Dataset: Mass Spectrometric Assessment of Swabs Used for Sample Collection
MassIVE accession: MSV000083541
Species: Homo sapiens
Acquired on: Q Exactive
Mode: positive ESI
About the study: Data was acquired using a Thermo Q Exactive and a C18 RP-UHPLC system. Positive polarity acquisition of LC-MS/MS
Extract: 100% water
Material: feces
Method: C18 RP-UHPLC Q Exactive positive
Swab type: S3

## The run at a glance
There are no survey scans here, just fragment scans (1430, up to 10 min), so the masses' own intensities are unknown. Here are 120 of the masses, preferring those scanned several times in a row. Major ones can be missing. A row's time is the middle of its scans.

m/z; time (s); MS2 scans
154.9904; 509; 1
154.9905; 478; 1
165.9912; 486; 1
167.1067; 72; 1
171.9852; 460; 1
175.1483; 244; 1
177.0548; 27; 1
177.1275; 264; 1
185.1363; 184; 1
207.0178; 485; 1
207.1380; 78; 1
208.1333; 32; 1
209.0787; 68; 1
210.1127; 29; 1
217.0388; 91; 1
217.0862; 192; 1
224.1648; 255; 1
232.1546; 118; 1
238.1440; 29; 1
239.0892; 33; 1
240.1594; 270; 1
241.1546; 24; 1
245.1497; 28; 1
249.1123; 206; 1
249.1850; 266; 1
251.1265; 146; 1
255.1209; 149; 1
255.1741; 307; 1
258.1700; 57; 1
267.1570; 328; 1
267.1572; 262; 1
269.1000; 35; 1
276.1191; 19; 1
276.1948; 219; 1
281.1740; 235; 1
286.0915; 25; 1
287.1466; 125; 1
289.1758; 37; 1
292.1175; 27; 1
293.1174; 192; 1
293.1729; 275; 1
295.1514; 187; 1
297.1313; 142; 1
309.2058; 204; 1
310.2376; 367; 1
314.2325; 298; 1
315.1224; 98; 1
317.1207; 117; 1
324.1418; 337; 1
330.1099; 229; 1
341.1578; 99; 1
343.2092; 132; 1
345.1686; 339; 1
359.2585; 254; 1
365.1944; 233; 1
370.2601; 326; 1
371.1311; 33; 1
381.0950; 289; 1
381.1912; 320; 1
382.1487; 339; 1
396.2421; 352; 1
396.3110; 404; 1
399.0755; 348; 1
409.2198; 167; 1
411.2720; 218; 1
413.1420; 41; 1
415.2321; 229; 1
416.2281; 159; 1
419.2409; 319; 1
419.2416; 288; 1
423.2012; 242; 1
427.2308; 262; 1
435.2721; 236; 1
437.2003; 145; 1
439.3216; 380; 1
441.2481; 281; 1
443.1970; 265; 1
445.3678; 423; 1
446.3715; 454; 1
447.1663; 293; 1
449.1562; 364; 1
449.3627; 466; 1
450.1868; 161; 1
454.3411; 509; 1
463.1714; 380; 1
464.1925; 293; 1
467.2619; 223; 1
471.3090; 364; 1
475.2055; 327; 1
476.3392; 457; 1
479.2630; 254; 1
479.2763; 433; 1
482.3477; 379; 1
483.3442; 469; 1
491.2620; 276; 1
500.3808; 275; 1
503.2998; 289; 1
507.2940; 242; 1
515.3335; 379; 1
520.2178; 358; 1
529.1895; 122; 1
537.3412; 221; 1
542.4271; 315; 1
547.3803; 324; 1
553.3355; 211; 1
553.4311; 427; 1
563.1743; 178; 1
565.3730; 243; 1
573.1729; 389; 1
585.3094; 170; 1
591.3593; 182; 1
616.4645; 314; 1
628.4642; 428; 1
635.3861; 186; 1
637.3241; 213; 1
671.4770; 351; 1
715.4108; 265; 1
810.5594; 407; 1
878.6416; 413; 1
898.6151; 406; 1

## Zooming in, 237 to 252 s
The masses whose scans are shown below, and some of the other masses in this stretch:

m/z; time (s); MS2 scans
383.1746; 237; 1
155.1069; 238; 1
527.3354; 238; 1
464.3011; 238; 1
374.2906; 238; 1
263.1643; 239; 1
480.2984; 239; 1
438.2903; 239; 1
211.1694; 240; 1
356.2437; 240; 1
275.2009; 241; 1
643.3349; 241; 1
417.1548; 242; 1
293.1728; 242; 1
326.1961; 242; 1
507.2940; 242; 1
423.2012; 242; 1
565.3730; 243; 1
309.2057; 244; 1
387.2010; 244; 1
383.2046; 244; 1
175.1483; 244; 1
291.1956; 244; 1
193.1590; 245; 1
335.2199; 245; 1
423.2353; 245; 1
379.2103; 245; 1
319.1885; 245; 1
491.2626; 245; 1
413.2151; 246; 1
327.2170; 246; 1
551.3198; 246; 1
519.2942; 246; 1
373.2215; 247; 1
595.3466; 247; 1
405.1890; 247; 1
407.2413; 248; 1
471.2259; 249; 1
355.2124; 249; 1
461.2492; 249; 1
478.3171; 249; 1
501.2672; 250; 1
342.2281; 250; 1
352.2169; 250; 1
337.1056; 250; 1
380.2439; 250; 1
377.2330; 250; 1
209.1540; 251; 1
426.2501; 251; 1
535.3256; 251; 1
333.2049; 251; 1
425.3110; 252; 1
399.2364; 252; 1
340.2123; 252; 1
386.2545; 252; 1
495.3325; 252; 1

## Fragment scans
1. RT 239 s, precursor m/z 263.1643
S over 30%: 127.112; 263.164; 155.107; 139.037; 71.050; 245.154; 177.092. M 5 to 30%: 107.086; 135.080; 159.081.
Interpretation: Ion formula C16H23O3+; adduct and structure open. (p = 1.00).
Fragment ions: 71.050 C4H7O+ (loss of C12H16O2); 107.086 C8H11+ (loss of C8H12O3); 127.112 C8H15O+ (loss of C8H8O2); 135.080 C9H11O+ (loss of C7H12O2); 155.107 C9H15O2+ (loss of C7H8O); 159.081 C11H11O+ (loss of C5H12O2); 177.092 C11H13O2+ (loss of C5H10O); 245.154 C16H21O2+ (loss of H2O); 263.164 C16H23O3+ precursor

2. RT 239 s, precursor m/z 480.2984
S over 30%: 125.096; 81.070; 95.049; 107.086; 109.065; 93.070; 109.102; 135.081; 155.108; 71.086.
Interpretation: By mass alone: 155.108 C9H15O2+, 135.081 C9H11O+, 125.096 C8H13O+, 109.102 C8H13+, 109.065 C7H9O+, 107.086 C8H11+, 95.049 C6H7O+, 93.070 C7H9+, 81.070 C6H9+, 71.086 C5H11+. Formula candidates: C23H46NO7S+, score 0.15.

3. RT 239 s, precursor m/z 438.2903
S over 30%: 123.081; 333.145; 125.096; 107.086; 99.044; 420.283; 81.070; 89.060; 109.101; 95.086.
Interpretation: By mass alone: 125.096 C8H13O+, 123.081 C8H11O+, 109.101 C8H13+, 107.086 C8H11+, 99.044 C5H7O2+, 95.086 C7H11+, 89.060 C4H9O2+, 81.070 C6H9+.

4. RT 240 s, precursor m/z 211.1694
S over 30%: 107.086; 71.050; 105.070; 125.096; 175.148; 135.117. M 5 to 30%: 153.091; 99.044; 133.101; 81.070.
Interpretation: Ion formula C13H23O2+; adduct and structure open. (p = 1.00).
Fragment ions: 71.050 C4H7O+ (loss of C9H16O); 81.070 C6H9+ (loss of C7H14O2); 99.044 C5H7O2+ (loss of C8H16); 105.070 C8H9+; 107.086 C8H11+ (loss of C5H12O2); 125.096 C8H13O+ (loss of C5H10O); 133.101 C10H13+; 135.117 C10H15+ (loss of C3H8O2); 153.091 C9H13O2+ (loss of C4H10); 175.148 C13H19+ (loss of 2 H2O)

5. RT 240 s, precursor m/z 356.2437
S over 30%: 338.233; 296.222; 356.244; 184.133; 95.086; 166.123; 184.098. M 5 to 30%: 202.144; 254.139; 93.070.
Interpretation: Best ion formula, uncertain: C19H34NO5+. (p = 0.81).
Fragment ions: 93.070 C7H9+; 95.086 C7H11+; 166.123 C10H16NO+ (loss of C9H18O4); 184.098 C9H14NO3+ (loss of C10H20O2); 184.133 C10H18NO2+ (loss of C9H16O3); 202.144 C10H20NO3+ (loss of C9H14O2); 254.139 C13H20NO4+ (loss of C6H14O); 296.222 C17H30NO3+ (loss of C2H4O2); 338.233 C19H32NO4+ (loss of H2O); 356.244 C19H34NO5+ precursor

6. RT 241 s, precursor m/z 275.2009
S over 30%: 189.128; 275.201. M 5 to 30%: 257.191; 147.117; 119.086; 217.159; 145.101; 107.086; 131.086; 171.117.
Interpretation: Ion formula C18H27O2+; adduct and structure open. (p = 1.00).
Fragment ions: 107.086 C8H11+ (loss of C10H16O2); 119.086 C9H11+ (loss of C9H16O2); 131.086 C10H11+ (loss of C8H16O2); 145.101 C11H13+ (loss of C7H14O2); 147.117 C11H15+ (loss of C7H12O2); 171.117 C13H15+ (loss of C5H12O2); 189.128 C13H17O+ (loss of C5H10O); 217.159 C15H21O+ (loss of C3H6O); 257.191 C18H25O+ (loss of H2O); 275.201 C18H27O2+ precursor

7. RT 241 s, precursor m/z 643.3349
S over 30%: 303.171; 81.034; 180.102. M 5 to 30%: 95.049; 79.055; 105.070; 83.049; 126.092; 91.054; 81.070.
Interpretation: Ion C33H47N4O9+, likely [M+H]+ of C33H46N4O9; structure open. This scan alone may not settle the call. (p = 0.71).
Fragment ions: 79.055 C6H7+; 81.034 C5H5O+; 81.070 C6H9+; 83.049 C5H7O+; 91.054 C7H7+; 95.049 C6H7O+; 105.070 C8H9+; 126.092 C7H12NO+; 180.102 C10H14NO2+; 303.171 C17H23N2O3+

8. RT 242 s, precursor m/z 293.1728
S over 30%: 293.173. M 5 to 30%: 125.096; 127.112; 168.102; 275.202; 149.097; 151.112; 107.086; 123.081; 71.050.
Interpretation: Best ion formula, uncertain: C15H26NaO4+. Another ion of the same compound would help confirm this. (p = 0.76).
Fragment ions: 71.050 C4H7O+; 107.086 C8H11+ (loss of C7H15NaO4); 123.081 C8H11O+ (loss of C7H15NaO3); 125.096 C8H13O+ (loss of C7H13NaO3); 127.112 C8H15O+ (loss of C7H11NaO3); 149.097 C10H13O+; 151.112 C10H15O+ (loss of C5H11NaO3); 293.173 C15H26NaO4+ precursor

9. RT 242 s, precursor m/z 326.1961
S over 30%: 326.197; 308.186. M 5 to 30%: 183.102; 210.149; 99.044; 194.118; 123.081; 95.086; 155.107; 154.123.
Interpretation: Best ion formula, uncertain: C17H28NO5+. (p = 0.87).
Fragment ions: 95.086 C7H11+; 99.044 C5H7O2+; 123.081 C8H11O+; 154.123 C9H16NO+ (loss of C8H12O4); 155.107 C9H15O2+ (loss of C8H13NO3); 183.102 C10H15O3+ (loss of C7H13NO2); 194.118 C11H16NO2+ (loss of C6H12O3); 210.149 C12H20NO2+ (loss of C5H8O3); 308.186 C17H26NO4+ (loss of H2O); 326.197 C17H28NO5+ precursor

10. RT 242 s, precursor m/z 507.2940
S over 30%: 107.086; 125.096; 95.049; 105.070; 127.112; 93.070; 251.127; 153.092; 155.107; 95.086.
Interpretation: By mass alone: 153.092 C9H13O2+, 127.112 C8H15O+, 125.096 C8H13O+, 107.086 C8H11+, 105.070 C8H9+, 95.086 C7H11+, 95.049 C6H7O+, 93.070 C7H9+.

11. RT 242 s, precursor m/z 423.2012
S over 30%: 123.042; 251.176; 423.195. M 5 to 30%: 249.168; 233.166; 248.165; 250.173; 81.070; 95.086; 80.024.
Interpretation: Best ion formula, uncertain: C20H32NaO8+. Another ion of the same compound would help confirm this. (p = 0.64).
Fragment ions: 81.070 C6H9+; 95.086 C7H11+; 123.042 C5H8NaO2+; 250.173 C19H22+•; 423.195 C20H32NaO8+ precursor

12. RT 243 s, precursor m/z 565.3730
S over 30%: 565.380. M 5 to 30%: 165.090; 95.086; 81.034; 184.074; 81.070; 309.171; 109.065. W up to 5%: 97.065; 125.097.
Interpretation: By mass alone: 125.097 C8H13O+, 109.065 C7H9O+, 97.065 C6H9O+, 95.086 C7H11+, 81.070 C6H9+, 81.034 C5H5O+.

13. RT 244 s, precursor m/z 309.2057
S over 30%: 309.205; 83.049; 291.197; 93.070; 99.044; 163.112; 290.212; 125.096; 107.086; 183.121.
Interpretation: Ion formula C18H29O4+; adduct and structure open. (p = 0.99).
Fragment ions: 83.049 C5H7O+; 93.070 C7H9+; 99.044 C5H7O2+; 107.086 C8H11+; 125.096 C8H13O+ (loss of C10H16O3); 163.112 C11H15O+ (loss of C7H14O3); 291.197 C18H27O3+ (loss of H2O); 309.205 C18H29O4+ precursor

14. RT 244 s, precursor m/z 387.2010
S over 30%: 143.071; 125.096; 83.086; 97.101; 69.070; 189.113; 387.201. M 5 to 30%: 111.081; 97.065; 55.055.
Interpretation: Ion C19H31O8+, likely [M+H]+ of C19H30O8; structure open. (p = 0.80).
Fragment ions: 55.055 C4H7+; 69.070 C5H9+; 83.086 C6H11+; 97.065 C6H9O+; 97.101 C7H13+; 111.081 C7H11O+; 125.096 C8H13O+; 143.071 C7H11O3+; 189.113 C9H17O4+ (loss of C10H14O4); 387.201 C19H31O8+ precursor

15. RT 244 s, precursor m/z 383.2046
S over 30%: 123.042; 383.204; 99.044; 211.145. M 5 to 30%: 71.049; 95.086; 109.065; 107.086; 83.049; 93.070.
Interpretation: By mass alone: 109.065 C7H9O+, 107.086 C8H11+, 99.044 C5H7O2+, 95.086 C7H11+, 93.070 C7H9+, 83.049 C5H7O+, 71.049 C4H7O+.

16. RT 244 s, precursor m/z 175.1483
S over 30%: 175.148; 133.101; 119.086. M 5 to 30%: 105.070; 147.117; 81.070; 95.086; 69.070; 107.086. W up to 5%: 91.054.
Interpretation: Ion formula C13H19+; adduct and structure open. (p = 1.00).
Candidates for C13H20O [M+H-H2O]+, with the chance of each: 2,5,5-trimethyl-1,3,6,7-tetrahydronaphthalen-2-ol, CC1(O)CC=C2C(=CCCC2(C)C)C1, p=12%; CC1=CC2=CC(O)CC(C)(C)C2CC1 (in silico), p=3%; something else, p=85%
Fragment ions: 69.070 C5H9+ (loss of C8H10); 81.070 C6H9+ (loss of C7H10); 91.054 C7H7+ (loss of C6H12); 95.086 C7H11+ (loss of C6H8); 105.070 C8H9+ (loss of C5H10); 107.086 C8H11+ (loss of C5H8); 119.086 C9H11+ (loss of C4H8); 133.101 C10H13+ (loss of C3H6); 147.117 C11H15+ (loss of C2H4); 175.148 C13H19+ precursor

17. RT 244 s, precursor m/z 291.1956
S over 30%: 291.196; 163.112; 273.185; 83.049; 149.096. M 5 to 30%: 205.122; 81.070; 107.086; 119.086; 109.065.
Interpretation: Ion formula C18H27O3+; adduct and structure open. (p = 1.00).
Fragment ions: 81.070 C6H9+; 83.049 C5H7O+; 107.086 C8H11+ (loss of C10H16O3); 109.065 C7H9O+ (loss of C11H18O2); 119.086 C9H11+ (loss of C9H16O3); 149.096 C10H13O+ (loss of C8H14O2); 163.112 C11H15O+ (loss of C7H12O2); 205.122 C13H17O2+ (loss of C5H10O); 273.185 C18H25O2+ (loss of H2O); 291.196 C18H27O3+ precursor

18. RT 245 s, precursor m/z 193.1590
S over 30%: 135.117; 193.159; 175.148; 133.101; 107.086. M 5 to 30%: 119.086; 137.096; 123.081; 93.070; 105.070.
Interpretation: Ion formula C13H21O+; adduct and structure open. (p = 1.00).
Fragment ions: 93.070 C7H9+ (loss of C6H12O); 105.070 C8H9+ (loss of C5H12O); 107.086 C8H11+ (loss of C5H10O); 119.086 C9H11+ (loss of C4H10O); 123.081 C8H11O+ (loss of C5H10); 133.101 C10H13+ (loss of C3H8O); 135.117 C10H15+ (loss of C3H6O); 137.096 C9H13O+ (loss of C4H8); 175.148 C13H19+ (loss of H2O); 193.159 C13H21O+ precursor

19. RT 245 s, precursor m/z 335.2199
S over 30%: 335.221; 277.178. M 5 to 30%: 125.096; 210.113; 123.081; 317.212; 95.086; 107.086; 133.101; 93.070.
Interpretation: Ion C18H32NaO4+, likely [M+Na]+ of C18H32O4; structure open. This scan alone may not settle the call. (p = 0.90).
Fragment ions: 93.070 C7H9+; 95.086 C7H11+; 107.086 C8H11+; 123.081 C8H11O+; 125.096 C8H13O+; 133.101 C10H13+; 277.178 C15H26NaO3+ (loss of C3H6O); 335.221 C18H32NaO4+ precursor

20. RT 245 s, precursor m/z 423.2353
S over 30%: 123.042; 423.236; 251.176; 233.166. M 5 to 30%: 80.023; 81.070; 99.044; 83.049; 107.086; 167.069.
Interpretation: Best ion formula, uncertain: C21H36NaO7+. The call may need more than this one scan. (p = 0.51).
Fragment ions: 81.070 C6H9+; 83.049 C5H7O+; 99.044 C5H7O2+; 107.086 C8H11+; 123.042 C5H8NaO2+; 167.069 C7H12NaO3+; 423.236 C21H36NaO7+ precursor

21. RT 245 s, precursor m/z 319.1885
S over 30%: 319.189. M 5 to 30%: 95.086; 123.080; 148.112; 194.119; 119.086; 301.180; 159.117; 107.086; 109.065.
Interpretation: Precursor loses H2O to 301.180. By mass alone: 148.112 C10H14N+, 119.086 C9H11+, 109.065 C7H9O+, 107.086 C8H11+, 95.086 C7H11+.

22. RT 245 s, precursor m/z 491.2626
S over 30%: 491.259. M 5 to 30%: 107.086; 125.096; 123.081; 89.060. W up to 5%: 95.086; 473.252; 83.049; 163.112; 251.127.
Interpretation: Precursor loses H2O to 473.252. By mass alone: 125.096 C8H13O+, 123.081 C8H11O+, 107.086 C8H11+, 95.086 C7H11+, 89.060 C4H9O2+, 83.049 C5H7O+.

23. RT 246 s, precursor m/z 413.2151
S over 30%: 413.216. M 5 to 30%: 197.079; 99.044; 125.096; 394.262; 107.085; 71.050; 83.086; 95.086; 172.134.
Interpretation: Ion C19H34NaO8+, likely [M+Na]+ of C19H34O8; structure open. This scan alone may not settle the call. (p = 0.76).
Fragment ions: 71.050 C4H7O+; 83.086 C6H11+; 95.086 C7H11+; 99.044 C5H7O2+; 107.085 C8H11+; 125.096 C8H13O+; 197.079 C8H14NaO4+; 413.216 C19H34NaO8+ precursor

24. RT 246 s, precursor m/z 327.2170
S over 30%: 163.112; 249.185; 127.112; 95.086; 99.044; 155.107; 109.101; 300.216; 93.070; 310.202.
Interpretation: Ion C18H31O5+, likely [M+H]+ of C18H30O5; structure open. (p = 0.78).
Fragment ions: 93.070 C7H9+; 95.086 C7H11+; 99.044 C5H7O2+; 109.101 C8H13+; 127.112 C8H15O+; 155.107 C9H15O2+ (loss of C9H16O3); 163.112 C11H15O+ (loss of C7H16O4); 249.185 C16H25O2+ (loss of C2H6O3)

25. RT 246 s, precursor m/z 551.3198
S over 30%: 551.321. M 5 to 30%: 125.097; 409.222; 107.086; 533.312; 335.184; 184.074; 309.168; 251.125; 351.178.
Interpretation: Precursor loses H2O to 533.312. By mass alone: 125.097 C8H13O+, 107.086 C8H11+.

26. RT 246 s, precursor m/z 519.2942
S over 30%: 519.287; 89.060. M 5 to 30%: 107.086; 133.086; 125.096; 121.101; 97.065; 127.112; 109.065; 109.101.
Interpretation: By mass alone: 133.086 C6H13O3+, 127.112 C8H15O+, 125.096 C8H13O+, 121.101 C9H13+, 109.101 C8H13+, 109.065 C7H9O+, 107.086 C8H11+, 97.065 C6H9O+, 89.060 C4H9O2+.

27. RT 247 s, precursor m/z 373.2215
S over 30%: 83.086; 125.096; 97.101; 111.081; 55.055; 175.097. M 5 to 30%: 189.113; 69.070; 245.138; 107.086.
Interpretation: Best ion formula, uncertain: C19H33O7+. (p = 0.88).
Fragment ions: 55.055 C4H7+; 69.070 C5H9+; 83.086 C6H11+; 97.101 C7H13+; 107.086 C8H11+; 111.081 C7H11O+; 125.096 C8H13O+; 175.097 C8H15O4+ (loss of C11H18O3); 189.113 C9H17O4+ (loss of C10H16O3); 245.138 C12H21O5+ (loss of C7H12O2)

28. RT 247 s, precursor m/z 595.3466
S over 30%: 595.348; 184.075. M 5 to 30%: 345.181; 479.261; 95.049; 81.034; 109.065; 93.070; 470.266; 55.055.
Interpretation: By mass alone: 109.065 C7H9O+, 95.049 C6H7O+, 93.070 C7H9+, 81.034 C5H5O+, 55.055 C4H7+.

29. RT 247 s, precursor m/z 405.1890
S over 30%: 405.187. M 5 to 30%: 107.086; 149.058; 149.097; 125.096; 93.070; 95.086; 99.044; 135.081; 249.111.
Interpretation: Ion C20H30NaO7+, likely [M+Na]+ of C20H30O7; structure open. (p = 0.93).
Candidates for C20H30O7 [M+Na]+, with the chance of each: Botcinin I, CCCCC(=O)C=CC(=O)OC1C(C)OC2(C)C(O)C(C)C(=O)OC2C1C, p=8%; CC1=C(C(C)C)C(O)C2(O)C3(C)CC(=O)OC4(C(O)C(C)CCC34O)C12O, p=3%; something else, p=89%
Fragment ions: 93.070 C7H9+; 95.086 C7H11+; 99.044 C5H7O2+; 107.086 C8H11+; 125.096 C8H13O+; 135.081 C9H11O+; 149.058 C7H10NaO2+; 149.097 C10H13O+; 249.111 C12H18NaO4+ (loss of C8H12O3); 405.187 C20H30NaO7+ precursor

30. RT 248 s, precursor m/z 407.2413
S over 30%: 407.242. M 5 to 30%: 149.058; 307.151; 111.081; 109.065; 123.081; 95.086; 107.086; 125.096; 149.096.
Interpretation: Best ion formula, uncertain: C23H35O6+. This scan alone may not settle the call. (p = 0.66).
Fragment ions: 95.086 C7H11+; 107.086 C8H11+; 109.065 C7H9O+; 111.081 C7H11O+; 123.081 C8H11O+; 125.096 C8H13O+; 149.096 C10H13O+; 407.242 C23H35O6+ precursor

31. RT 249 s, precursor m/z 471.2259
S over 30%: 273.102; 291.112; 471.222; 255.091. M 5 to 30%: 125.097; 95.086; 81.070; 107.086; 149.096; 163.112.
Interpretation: By mass alone: 163.112 C11H15O+, 149.096 C10H13O+, 125.097 C8H13O+, 107.086 C8H11+, 95.086 C7H11+, 81.070 C6H9+.

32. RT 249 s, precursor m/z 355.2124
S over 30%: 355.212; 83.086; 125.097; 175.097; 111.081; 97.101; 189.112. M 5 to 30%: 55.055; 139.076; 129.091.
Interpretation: Best ion formula, uncertain: C19H31O6+. (p = 0.88).
Fragment ions: 55.055 C4H7+; 83.086 C6H11+; 97.101 C7H13+; 111.081 C7H11O+; 125.097 C8H13O+; 129.091 C7H13O2+; 139.076 C8H11O2+; 175.097 C8H15O4+ (loss of C11H16O2); 189.112 C9H17O4+ (loss of C10H14O2); 355.212 C19H31O6+ precursor

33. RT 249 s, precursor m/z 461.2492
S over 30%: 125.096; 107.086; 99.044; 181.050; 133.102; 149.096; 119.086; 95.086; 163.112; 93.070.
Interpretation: Formula candidates: C21H37N2O9+, score 0.69. Assuming C21H37N2O9+: assigned product ions: 181.050 C9H9O4+, 163.112 C11H15O+, 149.096 C10H13O+, 133.102 C10H13+, 125.096 C8H13O+, 119.086 C9H11+, 107.086 C8H11+, 99.044 C5H7O2+, 95.086 C7H11+, 93.070 C7H9+.

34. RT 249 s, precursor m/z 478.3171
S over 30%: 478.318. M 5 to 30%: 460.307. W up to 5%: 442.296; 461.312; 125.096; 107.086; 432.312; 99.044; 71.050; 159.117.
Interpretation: Best ion formula, uncertain: C27H44NO6+. (p = 0.70).
Fragment ions: 107.086 C8H11+; 125.096 C8H13O+; 432.312 C26H42NO4+ (loss of CH2O2); 442.296 C27H40NO4+ (loss of 2 H2O); 460.307 C27H42NO5+ (loss of H2O); 478.318 C27H44NO6+ precursor

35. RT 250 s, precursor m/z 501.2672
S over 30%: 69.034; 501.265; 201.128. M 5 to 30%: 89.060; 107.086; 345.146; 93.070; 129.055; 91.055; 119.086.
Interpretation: By mass alone: 129.055 C6H9O3+, 119.086 C9H11+, 107.086 C8H11+, 93.070 C7H9+, 91.055 C7H7+, 89.060 C4H9O2+, 69.034 C4H5O+. Formula candidates: C23H42NaO10+, score 0.24.

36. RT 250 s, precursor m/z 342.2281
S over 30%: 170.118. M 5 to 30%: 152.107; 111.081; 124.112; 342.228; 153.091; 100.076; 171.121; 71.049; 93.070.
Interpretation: Ion C18H32NO5+, likely [M+H]+ of C18H31NO5; structure open. (p = 0.74).
Fragment ions: 71.049 C4H7O+; 93.070 C7H9+; 100.076 C5H10NO+; 111.081 C7H11O+; 124.112 C8H14N+; 152.107 C9H14NO+ (loss of C9H18O4); 153.091 C9H13O2+ (loss of C9H19NO3); 170.118 C9H16NO2+ (loss of C9H16O3); 342.228 C18H32NO5+ precursor

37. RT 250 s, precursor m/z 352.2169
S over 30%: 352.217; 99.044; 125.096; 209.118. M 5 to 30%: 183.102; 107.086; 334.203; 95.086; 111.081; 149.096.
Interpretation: By mass alone: 125.096 C8H13O+, 111.081 C7H11O+, 107.086 C8H11+, 99.044 C5H7O2+, 95.086 C7H11+.

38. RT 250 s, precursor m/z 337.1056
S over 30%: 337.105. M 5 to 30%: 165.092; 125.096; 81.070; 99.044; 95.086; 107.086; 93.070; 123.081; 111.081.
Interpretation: Best ion formula, uncertain: C18H18NaO5+. This scan alone may not settle the call. (p = 0.79).
Fragment ions: 81.070 C6H9+; 93.070 C7H9+; 95.086 C7H11+; 99.044 C5H7O2+; 107.086 C8H11+; 111.081 C7H11O+; 123.081 C8H11O+; 125.096 C8H13O+; 165.092 C10H13O2+ (loss of C8H5NaO3); 337.105 C18H18NaO5+ precursor

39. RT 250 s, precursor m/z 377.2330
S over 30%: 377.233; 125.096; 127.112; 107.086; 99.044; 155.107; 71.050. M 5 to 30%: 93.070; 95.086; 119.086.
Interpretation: Best ion formula, uncertain: C22H33O5+. (p = 0.84).
Fragment ions: 71.050 C4H7O+; 93.070 C7H9+; 95.086 C7H11+; 99.044 C5H7O2+; 107.086 C8H11+; 119.086 C9H11+; 125.096 C8H13O+; 127.112 C8H15O+; 155.107 C9H15O2+; 377.233 C22H33O5+ precursor

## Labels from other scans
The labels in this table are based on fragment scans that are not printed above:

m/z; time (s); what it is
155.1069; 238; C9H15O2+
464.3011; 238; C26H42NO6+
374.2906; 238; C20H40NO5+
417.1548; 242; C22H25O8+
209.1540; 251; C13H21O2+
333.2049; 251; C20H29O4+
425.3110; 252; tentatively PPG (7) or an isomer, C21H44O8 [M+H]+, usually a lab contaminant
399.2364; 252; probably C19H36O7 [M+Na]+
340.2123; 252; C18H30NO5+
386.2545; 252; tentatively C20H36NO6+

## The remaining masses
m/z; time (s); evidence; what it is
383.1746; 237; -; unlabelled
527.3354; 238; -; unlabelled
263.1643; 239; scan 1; C16H23O3+
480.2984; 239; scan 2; unlabelled
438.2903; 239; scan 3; unlabelled
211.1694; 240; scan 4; C13H23O2+
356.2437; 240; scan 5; tentatively C19H34NO5+
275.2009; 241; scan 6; C18H27O2+
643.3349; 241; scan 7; probably C33H46N4O9 [M+H]+
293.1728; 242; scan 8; tentatively C15H26NaO4+
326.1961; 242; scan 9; tentatively C17H28NO5+
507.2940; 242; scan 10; unlabelled
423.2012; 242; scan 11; tentatively C20H32NaO8+
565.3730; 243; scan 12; unlabelled
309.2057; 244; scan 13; C18H29O4+
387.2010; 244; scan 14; probably C19H30O8 [M+H]+
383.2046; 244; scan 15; unlabelled
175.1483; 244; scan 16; C13H19+
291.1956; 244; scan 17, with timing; probably [M+H-2H2O]+ of the molecule that gives 327.2170 (C18H30O5)
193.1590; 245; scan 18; C13H21O+
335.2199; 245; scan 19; probably C18H32O4 [M+Na]+
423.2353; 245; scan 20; tentatively C21H36NaO7+
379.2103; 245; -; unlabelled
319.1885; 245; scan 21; unlabelled
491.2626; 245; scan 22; unlabelled
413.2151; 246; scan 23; probably C19H34O8 [M+Na]+
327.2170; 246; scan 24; probably C18H30O5 [M+H]+
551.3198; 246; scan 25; unlabelled
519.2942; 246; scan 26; unlabelled
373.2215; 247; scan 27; tentatively C19H33O7+
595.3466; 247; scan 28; unlabelled
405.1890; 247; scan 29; probably C20H30O7 [M+Na]+
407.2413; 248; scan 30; tentatively C23H35O6+
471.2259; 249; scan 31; unlabelled
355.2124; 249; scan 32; tentatively C19H31O6+
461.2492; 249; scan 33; unlabelled
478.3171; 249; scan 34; tentatively C27H44NO6+
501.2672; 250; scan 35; unlabelled
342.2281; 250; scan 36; probably C18H31NO5 [M+H]+
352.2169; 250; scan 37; unlabelled
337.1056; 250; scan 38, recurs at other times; tentatively C18H18NaO5+ (perhaps background, or a peak's tail)
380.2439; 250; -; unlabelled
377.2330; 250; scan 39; tentatively C22H33O5+
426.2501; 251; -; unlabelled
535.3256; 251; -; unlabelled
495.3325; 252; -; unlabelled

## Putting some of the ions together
- At 246 s, 2 masses probably come from one molecule, C18H30O5: 327.2170 [M+H]+ and 291.1956 [M+H-2H2O]+.